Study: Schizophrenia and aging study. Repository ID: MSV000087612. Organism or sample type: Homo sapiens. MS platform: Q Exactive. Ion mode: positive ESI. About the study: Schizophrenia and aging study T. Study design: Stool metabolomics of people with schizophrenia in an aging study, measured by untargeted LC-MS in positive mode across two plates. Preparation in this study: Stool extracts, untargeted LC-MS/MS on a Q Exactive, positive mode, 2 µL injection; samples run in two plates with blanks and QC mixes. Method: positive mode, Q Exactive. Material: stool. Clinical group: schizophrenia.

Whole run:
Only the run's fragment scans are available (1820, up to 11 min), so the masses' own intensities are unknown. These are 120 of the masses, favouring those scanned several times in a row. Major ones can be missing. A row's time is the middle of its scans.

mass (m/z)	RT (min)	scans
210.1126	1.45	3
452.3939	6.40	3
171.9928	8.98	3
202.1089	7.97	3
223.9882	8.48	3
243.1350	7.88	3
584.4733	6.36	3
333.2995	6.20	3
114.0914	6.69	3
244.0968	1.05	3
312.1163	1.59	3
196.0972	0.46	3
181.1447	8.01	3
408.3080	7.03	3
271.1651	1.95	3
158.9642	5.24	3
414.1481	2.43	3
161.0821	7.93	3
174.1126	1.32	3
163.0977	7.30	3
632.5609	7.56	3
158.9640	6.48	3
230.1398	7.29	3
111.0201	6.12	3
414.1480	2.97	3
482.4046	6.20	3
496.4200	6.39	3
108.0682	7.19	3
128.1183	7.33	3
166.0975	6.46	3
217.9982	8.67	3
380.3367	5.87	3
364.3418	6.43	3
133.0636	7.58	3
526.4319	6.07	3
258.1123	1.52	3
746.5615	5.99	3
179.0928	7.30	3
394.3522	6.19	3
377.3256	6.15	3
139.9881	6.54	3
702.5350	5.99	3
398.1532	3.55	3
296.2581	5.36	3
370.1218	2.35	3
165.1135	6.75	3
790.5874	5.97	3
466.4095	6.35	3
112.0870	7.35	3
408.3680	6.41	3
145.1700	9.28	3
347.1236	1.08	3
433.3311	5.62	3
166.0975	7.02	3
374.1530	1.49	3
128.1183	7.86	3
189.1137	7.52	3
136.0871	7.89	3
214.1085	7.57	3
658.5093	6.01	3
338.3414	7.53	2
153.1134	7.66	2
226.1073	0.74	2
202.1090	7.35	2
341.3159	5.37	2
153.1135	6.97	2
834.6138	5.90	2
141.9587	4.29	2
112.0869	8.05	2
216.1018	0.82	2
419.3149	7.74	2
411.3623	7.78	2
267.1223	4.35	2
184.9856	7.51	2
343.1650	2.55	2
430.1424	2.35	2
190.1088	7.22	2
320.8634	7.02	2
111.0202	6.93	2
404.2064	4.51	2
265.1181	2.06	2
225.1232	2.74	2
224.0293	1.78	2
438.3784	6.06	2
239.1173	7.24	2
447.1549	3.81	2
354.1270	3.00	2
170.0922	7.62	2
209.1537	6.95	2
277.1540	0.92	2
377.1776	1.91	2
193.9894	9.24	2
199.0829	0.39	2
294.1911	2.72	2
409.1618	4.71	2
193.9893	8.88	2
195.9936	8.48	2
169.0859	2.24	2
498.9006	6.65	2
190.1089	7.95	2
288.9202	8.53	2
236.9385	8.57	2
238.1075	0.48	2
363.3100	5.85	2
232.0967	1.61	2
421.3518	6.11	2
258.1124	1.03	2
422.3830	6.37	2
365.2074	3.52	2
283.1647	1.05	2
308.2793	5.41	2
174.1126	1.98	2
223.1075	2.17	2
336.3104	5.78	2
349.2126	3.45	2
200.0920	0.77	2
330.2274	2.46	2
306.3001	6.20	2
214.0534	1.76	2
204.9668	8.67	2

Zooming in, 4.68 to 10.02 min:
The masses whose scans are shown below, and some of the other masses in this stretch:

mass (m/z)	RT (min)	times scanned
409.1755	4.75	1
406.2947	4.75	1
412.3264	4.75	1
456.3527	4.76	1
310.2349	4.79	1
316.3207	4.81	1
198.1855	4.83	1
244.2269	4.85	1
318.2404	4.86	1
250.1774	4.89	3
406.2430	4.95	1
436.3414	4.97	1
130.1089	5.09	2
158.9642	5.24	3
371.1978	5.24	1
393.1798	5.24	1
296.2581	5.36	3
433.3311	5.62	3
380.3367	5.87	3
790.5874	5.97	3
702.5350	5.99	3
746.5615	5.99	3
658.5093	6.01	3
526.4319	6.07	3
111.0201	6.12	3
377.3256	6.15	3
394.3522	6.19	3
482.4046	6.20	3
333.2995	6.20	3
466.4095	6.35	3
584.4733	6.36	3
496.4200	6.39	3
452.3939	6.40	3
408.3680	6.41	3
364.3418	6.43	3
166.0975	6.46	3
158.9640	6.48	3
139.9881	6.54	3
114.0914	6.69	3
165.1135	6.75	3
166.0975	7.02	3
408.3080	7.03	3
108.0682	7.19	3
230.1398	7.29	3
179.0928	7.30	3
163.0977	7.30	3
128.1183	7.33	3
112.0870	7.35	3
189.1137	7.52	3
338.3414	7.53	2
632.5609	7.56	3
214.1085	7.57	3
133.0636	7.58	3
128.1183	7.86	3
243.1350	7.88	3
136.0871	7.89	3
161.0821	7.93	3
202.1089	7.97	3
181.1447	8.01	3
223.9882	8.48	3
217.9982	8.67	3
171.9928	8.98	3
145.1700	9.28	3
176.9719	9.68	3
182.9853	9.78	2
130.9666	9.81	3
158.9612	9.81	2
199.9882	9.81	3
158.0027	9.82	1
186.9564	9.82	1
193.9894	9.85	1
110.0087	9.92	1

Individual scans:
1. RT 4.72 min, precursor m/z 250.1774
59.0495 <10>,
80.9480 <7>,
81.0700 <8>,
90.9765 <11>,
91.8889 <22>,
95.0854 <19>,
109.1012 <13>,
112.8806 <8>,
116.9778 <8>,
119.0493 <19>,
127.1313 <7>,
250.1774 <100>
The ion is C13H25NNaO2+. Another ion of the same compound would help confirm this.

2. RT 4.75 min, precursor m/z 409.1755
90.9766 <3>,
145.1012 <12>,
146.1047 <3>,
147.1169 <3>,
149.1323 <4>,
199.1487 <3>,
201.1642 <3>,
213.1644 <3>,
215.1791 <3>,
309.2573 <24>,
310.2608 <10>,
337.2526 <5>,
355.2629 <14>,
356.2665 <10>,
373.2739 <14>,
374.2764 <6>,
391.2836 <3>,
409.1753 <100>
Small ions: 149.1323 C11H17+, 147.1169 C11H15+, 145.1012 C11H13+. Formula: undetermined. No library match.

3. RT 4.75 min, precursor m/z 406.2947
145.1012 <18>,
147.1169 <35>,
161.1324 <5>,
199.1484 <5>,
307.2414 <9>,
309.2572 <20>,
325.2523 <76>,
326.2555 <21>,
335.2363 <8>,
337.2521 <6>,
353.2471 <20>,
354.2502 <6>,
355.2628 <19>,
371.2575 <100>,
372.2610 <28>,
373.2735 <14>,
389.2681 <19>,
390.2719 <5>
The ion is C24H40NO4+. Likely class: Steroids and steroid derivatives.
Peak formulas, by exact mass:
- 389.2681 C24H37O4+ (loss of NH3)
- 371.2575 C24H35O3+ (loss of H2O + NH3)
- 353.2471 C24H33O2+ (loss of 2 H2O + NH3)
- 335.2363 C24H31O+
- 325.2523 C23H33O+
- 309.2572 C23H33+
- 307.2414 C23H31+
- 199.1484 C15H19+
- 161.1324 C12H17+
- 147.1169 C11H15+
- 145.1012 C11H13+

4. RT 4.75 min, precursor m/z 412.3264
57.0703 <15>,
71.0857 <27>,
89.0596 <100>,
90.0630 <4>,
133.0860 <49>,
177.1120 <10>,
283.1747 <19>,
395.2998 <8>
Ion C20H46NO7+, likely [M+NH4]+ of C20H42O7; structure open.
Ranked candidates for C20H42O7 [M+NH4]+:
- CCCCCCCCOCCOCCOCCOCCOCCOCCO: 0.47
- CCCCC(CC)COCCOCCOCCOCCOCCOCCO: 0.04
- something else: 0.49
Peak formulas, by exact mass:
- 395.2998 C20H43O7+ (loss of NH3)
- 283.1747 C12H27O7+
- 177.1120 C8H17O4+
- 133.0860 C6H13O3+
- 89.0596 C4H9O2+
- 71.0857 C5H11+
- 57.0703 C4H9+

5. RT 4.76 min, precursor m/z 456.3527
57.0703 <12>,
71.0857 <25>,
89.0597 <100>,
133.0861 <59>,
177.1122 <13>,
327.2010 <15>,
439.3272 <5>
Ion C22H50NO8+, likely [M+NH4]+ of C22H46O8; structure open. Likely class: Organooxygen compounds.
Ranked candidates for C22H46O8 [M+NH4]+:
- CCCCCCCCOCCOCCOCCOCCOCCOCCOCCO: 0.47
- CCCCC(CC)COCCOCCOCCOCCOCCOCCOCCO: 0.09
- something else: 0.44
Peak formulas, by exact mass:
- 439.3272 C22H47O8+ (loss of NH3)
- 327.2010 C14H31O8+
- 177.1122 C8H17O4+
- 133.0861 C6H13O3+
- 89.0597 C4H9O2+
- 71.0857 C5H11+
- 57.0703 C4H9+

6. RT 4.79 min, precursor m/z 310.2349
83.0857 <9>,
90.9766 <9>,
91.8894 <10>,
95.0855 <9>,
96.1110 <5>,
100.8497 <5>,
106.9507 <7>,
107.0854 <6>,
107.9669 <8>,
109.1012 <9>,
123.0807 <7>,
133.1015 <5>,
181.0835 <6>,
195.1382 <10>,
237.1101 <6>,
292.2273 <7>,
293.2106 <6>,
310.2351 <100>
The ion is C16H33NNaO3+. Another ion of the same compound would help confirm this.

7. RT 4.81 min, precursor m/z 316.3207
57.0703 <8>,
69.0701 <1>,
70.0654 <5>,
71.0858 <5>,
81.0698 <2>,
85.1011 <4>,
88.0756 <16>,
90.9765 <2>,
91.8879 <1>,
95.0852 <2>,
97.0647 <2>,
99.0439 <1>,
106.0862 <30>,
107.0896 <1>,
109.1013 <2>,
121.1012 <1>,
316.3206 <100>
The ion is C19H42NO2+.
Peak formulas, by exact mass:
- 316.3206 precursor
- 121.1012 C9H13+
- 109.1013 C8H13+
- 97.0647 C6H9O+
- 95.0852 C7H11+
- 85.1011 C6H13+
- 81.0698 C6H9+
- 71.0858 C5H11+
- 69.0701 C5H9+
- 57.0703 C4H9+

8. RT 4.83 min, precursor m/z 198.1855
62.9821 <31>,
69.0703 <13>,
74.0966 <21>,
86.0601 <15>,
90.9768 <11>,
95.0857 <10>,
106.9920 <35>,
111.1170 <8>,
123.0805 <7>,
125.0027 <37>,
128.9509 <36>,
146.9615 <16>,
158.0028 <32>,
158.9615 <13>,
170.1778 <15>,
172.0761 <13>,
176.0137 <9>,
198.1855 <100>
The ion is C12H24NO+. A better scan would help confirm this. Much of the strong signal is not assigned to this ion.

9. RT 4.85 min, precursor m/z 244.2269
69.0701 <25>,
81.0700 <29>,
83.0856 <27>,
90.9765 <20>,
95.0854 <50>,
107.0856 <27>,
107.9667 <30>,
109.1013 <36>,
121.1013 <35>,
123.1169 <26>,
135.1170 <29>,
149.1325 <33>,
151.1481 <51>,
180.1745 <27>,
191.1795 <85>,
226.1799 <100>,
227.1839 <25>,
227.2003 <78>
The ion is C14H30NO2+.
Peak formulas, by exact mass:
- 227.2003 C14H27O2+ (loss of NH3)
- 191.1795 C14H23+ (loss of 2 H2O + NH3)
- 180.1745 C12H22N+
- 151.1481 C11H19+
- 149.1325 C11H17+
- 123.1169 C9H15+
- 121.1013 C9H13+
- 109.1013 C8H13+
- 107.0856 C8H11+
- 95.0854 C7H11+
- 83.0856 C6H11+
- 81.0700 C6H9+
- 69.0701 C5H9+

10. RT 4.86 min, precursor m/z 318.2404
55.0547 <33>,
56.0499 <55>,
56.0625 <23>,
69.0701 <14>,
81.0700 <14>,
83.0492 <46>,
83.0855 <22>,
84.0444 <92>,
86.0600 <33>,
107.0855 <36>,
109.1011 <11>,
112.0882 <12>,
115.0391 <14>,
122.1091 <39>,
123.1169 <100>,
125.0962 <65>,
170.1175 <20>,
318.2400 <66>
Small ions: 170.1175 C9H16NO2+, 125.0962 C8H13O+, 123.1169 C9H15+, 115.0391 C5H7O3+, 109.1011 C8H13+, 107.0855 C8H11+, 86.0600 C4H8NO+, 84.0444 C4H6NO+, 83.0855 C6H11+, 83.0492 C5H7O+, 81.0700 C6H9+, 69.0701 C5H9+, 56.0499 C3H6N+, 55.0547 C4H7+. Often a marker: 84.0444 (glutamate or glutamine fragment); isomers are possible. Formula: undetermined. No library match.

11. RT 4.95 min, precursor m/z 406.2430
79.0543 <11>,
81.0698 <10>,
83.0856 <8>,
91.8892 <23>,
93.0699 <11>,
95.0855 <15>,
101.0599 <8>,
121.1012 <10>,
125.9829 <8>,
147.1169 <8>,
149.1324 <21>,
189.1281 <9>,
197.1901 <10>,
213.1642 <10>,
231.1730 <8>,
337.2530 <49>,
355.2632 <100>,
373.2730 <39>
Ion formula probably C19H36NO8+. A better scan would help confirm this. Much of the strong signal is not assigned to this ion.

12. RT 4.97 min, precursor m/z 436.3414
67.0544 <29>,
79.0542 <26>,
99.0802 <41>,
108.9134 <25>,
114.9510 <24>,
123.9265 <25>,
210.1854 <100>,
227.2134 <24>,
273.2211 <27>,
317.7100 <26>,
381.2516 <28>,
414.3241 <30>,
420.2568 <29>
Ion formula probably C26H46NO4+.
Peak formulas, by exact mass:
- 273.2211 C19H29O+
- 210.1854 C13H24NO+
- 99.0802 C6H11O+
- 79.0542 C6H7+
- 67.0544 C5H7+

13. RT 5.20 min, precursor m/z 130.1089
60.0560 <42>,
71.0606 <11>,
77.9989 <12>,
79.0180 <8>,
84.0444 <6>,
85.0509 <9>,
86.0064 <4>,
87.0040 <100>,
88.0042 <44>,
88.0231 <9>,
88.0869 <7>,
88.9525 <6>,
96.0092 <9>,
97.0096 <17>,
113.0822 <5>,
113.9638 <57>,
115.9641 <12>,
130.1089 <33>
Ion C4H12N5+, likely [M+H]+ of C4H11N5; structure open. Much of the strong signal is not assigned to this ion.

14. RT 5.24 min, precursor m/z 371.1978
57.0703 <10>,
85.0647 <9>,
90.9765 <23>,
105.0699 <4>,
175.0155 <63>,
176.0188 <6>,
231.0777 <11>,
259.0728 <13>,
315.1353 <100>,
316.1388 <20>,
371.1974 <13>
Ion formula probably C19H32O5P+. Another ion of the same compound would help confirm this.
Peak formulas, by exact mass:
- 371.1974 precursor
- 315.1353 C15H24O5P+ (loss of C4H8)
- 259.0728 C11H16O5P+
- 231.0777 C10H16O4P+
- 175.0155 C6H8O4P+
- 105.0699 C8H9+
- 85.0647 C5H9O+
- 57.0703 C4H9+

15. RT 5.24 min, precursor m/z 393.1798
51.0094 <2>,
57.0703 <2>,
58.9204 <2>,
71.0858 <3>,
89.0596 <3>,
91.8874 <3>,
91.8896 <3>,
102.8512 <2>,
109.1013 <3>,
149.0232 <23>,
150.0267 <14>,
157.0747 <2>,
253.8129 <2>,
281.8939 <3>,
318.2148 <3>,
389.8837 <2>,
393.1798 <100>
Ion formula probably C19H31NaO5P+. Another ion of the same compound would help confirm this.

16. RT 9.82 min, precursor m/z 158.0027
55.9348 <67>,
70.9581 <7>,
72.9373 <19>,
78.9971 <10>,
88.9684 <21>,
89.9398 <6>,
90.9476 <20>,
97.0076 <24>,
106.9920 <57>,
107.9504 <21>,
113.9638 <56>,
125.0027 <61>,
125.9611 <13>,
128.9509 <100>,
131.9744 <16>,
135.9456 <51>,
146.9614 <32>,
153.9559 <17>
Reads as inorganic or metal-containing ion.

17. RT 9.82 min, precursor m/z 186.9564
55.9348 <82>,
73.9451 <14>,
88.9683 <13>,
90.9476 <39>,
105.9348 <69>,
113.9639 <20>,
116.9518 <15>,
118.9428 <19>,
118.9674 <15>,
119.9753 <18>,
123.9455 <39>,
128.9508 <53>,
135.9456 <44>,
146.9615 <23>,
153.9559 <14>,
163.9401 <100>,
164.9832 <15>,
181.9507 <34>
Reads as inorganic or metal-containing ion.

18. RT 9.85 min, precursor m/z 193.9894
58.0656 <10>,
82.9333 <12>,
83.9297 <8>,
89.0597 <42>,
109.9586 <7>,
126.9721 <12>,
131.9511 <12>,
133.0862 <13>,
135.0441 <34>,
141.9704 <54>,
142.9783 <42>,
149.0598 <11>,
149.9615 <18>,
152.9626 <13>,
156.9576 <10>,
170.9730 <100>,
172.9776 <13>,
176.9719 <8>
Reads as inorganic or metal-containing ion.

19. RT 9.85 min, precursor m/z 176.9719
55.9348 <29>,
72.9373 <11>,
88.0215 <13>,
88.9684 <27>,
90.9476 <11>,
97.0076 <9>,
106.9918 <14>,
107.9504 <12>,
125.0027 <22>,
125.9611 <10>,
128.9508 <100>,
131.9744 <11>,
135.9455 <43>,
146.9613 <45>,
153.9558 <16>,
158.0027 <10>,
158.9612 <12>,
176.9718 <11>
Reads as inorganic or metal-containing ion.

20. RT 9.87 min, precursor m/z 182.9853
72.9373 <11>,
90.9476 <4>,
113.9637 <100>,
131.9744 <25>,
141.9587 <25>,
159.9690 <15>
Reads as inorganic or metal-containing ion.

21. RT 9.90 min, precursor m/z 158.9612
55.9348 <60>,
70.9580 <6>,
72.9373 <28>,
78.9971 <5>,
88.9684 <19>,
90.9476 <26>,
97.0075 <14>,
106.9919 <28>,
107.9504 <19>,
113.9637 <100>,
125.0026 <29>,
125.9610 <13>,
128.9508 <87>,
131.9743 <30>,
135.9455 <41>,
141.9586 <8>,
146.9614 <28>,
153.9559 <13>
Reads as inorganic or metal-containing ion.

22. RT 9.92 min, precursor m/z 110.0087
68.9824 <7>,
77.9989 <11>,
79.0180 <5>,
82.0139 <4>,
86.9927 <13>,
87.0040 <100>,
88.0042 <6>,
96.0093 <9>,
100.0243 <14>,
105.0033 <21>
Probably not a sample metabolite as such: magnesium adduct ion, MgC3H4NO2+.

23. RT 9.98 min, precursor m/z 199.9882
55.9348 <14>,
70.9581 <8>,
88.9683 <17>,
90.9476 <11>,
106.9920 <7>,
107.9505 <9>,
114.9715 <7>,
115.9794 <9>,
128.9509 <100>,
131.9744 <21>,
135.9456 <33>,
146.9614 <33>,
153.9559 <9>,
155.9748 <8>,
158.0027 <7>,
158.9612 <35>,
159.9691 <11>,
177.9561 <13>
Reads as inorganic or metal-containing ion.

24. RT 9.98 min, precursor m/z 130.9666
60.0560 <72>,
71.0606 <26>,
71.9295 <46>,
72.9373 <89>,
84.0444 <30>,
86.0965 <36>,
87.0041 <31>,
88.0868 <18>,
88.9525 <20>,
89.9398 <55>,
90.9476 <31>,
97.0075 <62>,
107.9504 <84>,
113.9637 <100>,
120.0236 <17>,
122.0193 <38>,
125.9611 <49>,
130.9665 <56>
Probably not a sample metabolite as such: iron adduct ion, FeC2H5NO2+.

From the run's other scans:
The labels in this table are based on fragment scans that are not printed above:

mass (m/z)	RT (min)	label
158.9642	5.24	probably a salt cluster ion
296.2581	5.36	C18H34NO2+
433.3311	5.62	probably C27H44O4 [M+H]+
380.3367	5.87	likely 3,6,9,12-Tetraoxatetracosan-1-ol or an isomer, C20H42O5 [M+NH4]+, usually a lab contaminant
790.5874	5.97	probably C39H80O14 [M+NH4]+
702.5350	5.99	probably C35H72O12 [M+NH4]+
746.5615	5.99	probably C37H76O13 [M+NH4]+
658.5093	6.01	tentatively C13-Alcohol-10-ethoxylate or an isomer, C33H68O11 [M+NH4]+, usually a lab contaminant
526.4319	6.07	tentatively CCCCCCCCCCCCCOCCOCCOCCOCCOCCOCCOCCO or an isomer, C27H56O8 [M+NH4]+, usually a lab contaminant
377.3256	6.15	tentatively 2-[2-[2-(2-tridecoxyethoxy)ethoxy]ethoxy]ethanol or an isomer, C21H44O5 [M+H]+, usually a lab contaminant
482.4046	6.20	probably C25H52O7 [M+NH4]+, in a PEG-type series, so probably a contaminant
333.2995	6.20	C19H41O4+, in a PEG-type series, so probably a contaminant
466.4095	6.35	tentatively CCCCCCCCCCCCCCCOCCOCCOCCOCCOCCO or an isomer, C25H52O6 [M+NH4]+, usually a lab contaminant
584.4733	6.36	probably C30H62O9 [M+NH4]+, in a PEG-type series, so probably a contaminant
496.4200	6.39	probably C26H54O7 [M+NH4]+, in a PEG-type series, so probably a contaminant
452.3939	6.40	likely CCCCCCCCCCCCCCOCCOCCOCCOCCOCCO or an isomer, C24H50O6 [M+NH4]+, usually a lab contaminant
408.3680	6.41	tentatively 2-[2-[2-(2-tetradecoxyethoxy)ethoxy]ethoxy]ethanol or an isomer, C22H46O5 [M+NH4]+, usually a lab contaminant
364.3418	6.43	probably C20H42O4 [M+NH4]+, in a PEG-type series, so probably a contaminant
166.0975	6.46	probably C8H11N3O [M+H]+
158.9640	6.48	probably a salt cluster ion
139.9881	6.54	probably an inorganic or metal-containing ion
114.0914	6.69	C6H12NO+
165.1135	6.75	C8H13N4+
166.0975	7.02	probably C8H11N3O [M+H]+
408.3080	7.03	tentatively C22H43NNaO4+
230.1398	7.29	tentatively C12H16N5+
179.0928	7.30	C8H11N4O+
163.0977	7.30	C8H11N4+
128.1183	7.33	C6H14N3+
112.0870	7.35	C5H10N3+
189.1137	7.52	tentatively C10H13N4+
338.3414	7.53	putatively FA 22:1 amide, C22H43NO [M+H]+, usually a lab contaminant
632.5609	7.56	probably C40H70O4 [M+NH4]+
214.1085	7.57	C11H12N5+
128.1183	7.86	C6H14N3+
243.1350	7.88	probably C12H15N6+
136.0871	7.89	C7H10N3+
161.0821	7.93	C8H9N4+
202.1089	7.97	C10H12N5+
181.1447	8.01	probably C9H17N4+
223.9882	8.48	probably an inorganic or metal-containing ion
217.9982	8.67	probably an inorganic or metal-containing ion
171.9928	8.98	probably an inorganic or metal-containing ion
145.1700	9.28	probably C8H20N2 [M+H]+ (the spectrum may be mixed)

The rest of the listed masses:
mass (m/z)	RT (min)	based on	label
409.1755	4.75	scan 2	not assigned
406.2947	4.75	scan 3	C24H40NO4+
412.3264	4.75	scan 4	probably C20H42O7 [M+NH4]+, in a PEG-type series, so probably a contaminant
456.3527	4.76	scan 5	probably C22H46O8 [M+NH4]+, in a PEG-type series, so probably a contaminant
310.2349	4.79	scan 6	probably C16H33NNaO3+
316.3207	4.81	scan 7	C19H42NO2+
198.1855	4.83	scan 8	probably C12H24NO+ (the spectrum may be mixed)
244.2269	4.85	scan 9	C14H30NO2+
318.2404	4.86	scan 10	not assigned
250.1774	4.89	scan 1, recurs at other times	probably C13H25NNaO2+ (perhaps background, or a peak's tail)
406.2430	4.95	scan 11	tentatively C19H36NO8+ (the spectrum may be mixed)
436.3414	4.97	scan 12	tentatively C26H46NO4+
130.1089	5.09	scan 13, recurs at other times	probably C4H11N5 [M+H]+ (the spectrum may be mixed) (perhaps background, or a peak's tail)
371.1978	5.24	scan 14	tentatively C19H32O5P+
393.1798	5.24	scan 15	tentatively C19H31NaO5P+
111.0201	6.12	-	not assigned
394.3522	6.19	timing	probably [M+NH4]+ of the molecule that gives 377.3256 (C21H44O5), usually a lab contaminant
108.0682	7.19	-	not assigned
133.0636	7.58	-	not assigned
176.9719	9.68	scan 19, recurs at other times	probably an inorganic or metal-containing ion (perhaps background, or a peak's tail)
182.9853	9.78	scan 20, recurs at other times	probably an inorganic or metal-containing ion (perhaps background, or a peak's tail)
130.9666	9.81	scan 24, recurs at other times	probably an iron adduct ion (perhaps background, or a peak's tail)
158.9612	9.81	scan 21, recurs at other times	probably an inorganic or metal-containing ion (perhaps background, or a peak's tail)
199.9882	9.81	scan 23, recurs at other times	probably an inorganic or metal-containing ion (perhaps background, or a peak's tail)
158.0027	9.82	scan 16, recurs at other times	probably an inorganic or metal-containing ion (perhaps background, or a peak's tail)
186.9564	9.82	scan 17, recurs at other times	probably an inorganic or metal-containing ion (perhaps background, or a peak's tail)
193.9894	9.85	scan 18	probably an inorganic or metal-containing ion
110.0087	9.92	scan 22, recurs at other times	probably a magnesium adduct ion (perhaps background, or a peak's tail)

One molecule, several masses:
- At 6.15 min, 2 masses probably come from one molecule, tentatively 2-[2-[2-(2-tridecoxyethoxy)ethoxy]ethoxy]ethanol or an isomer (C21H44O5), usually a lab contaminant: 377.3256 [M+H]+ and 394.3522 [M+NH4]+.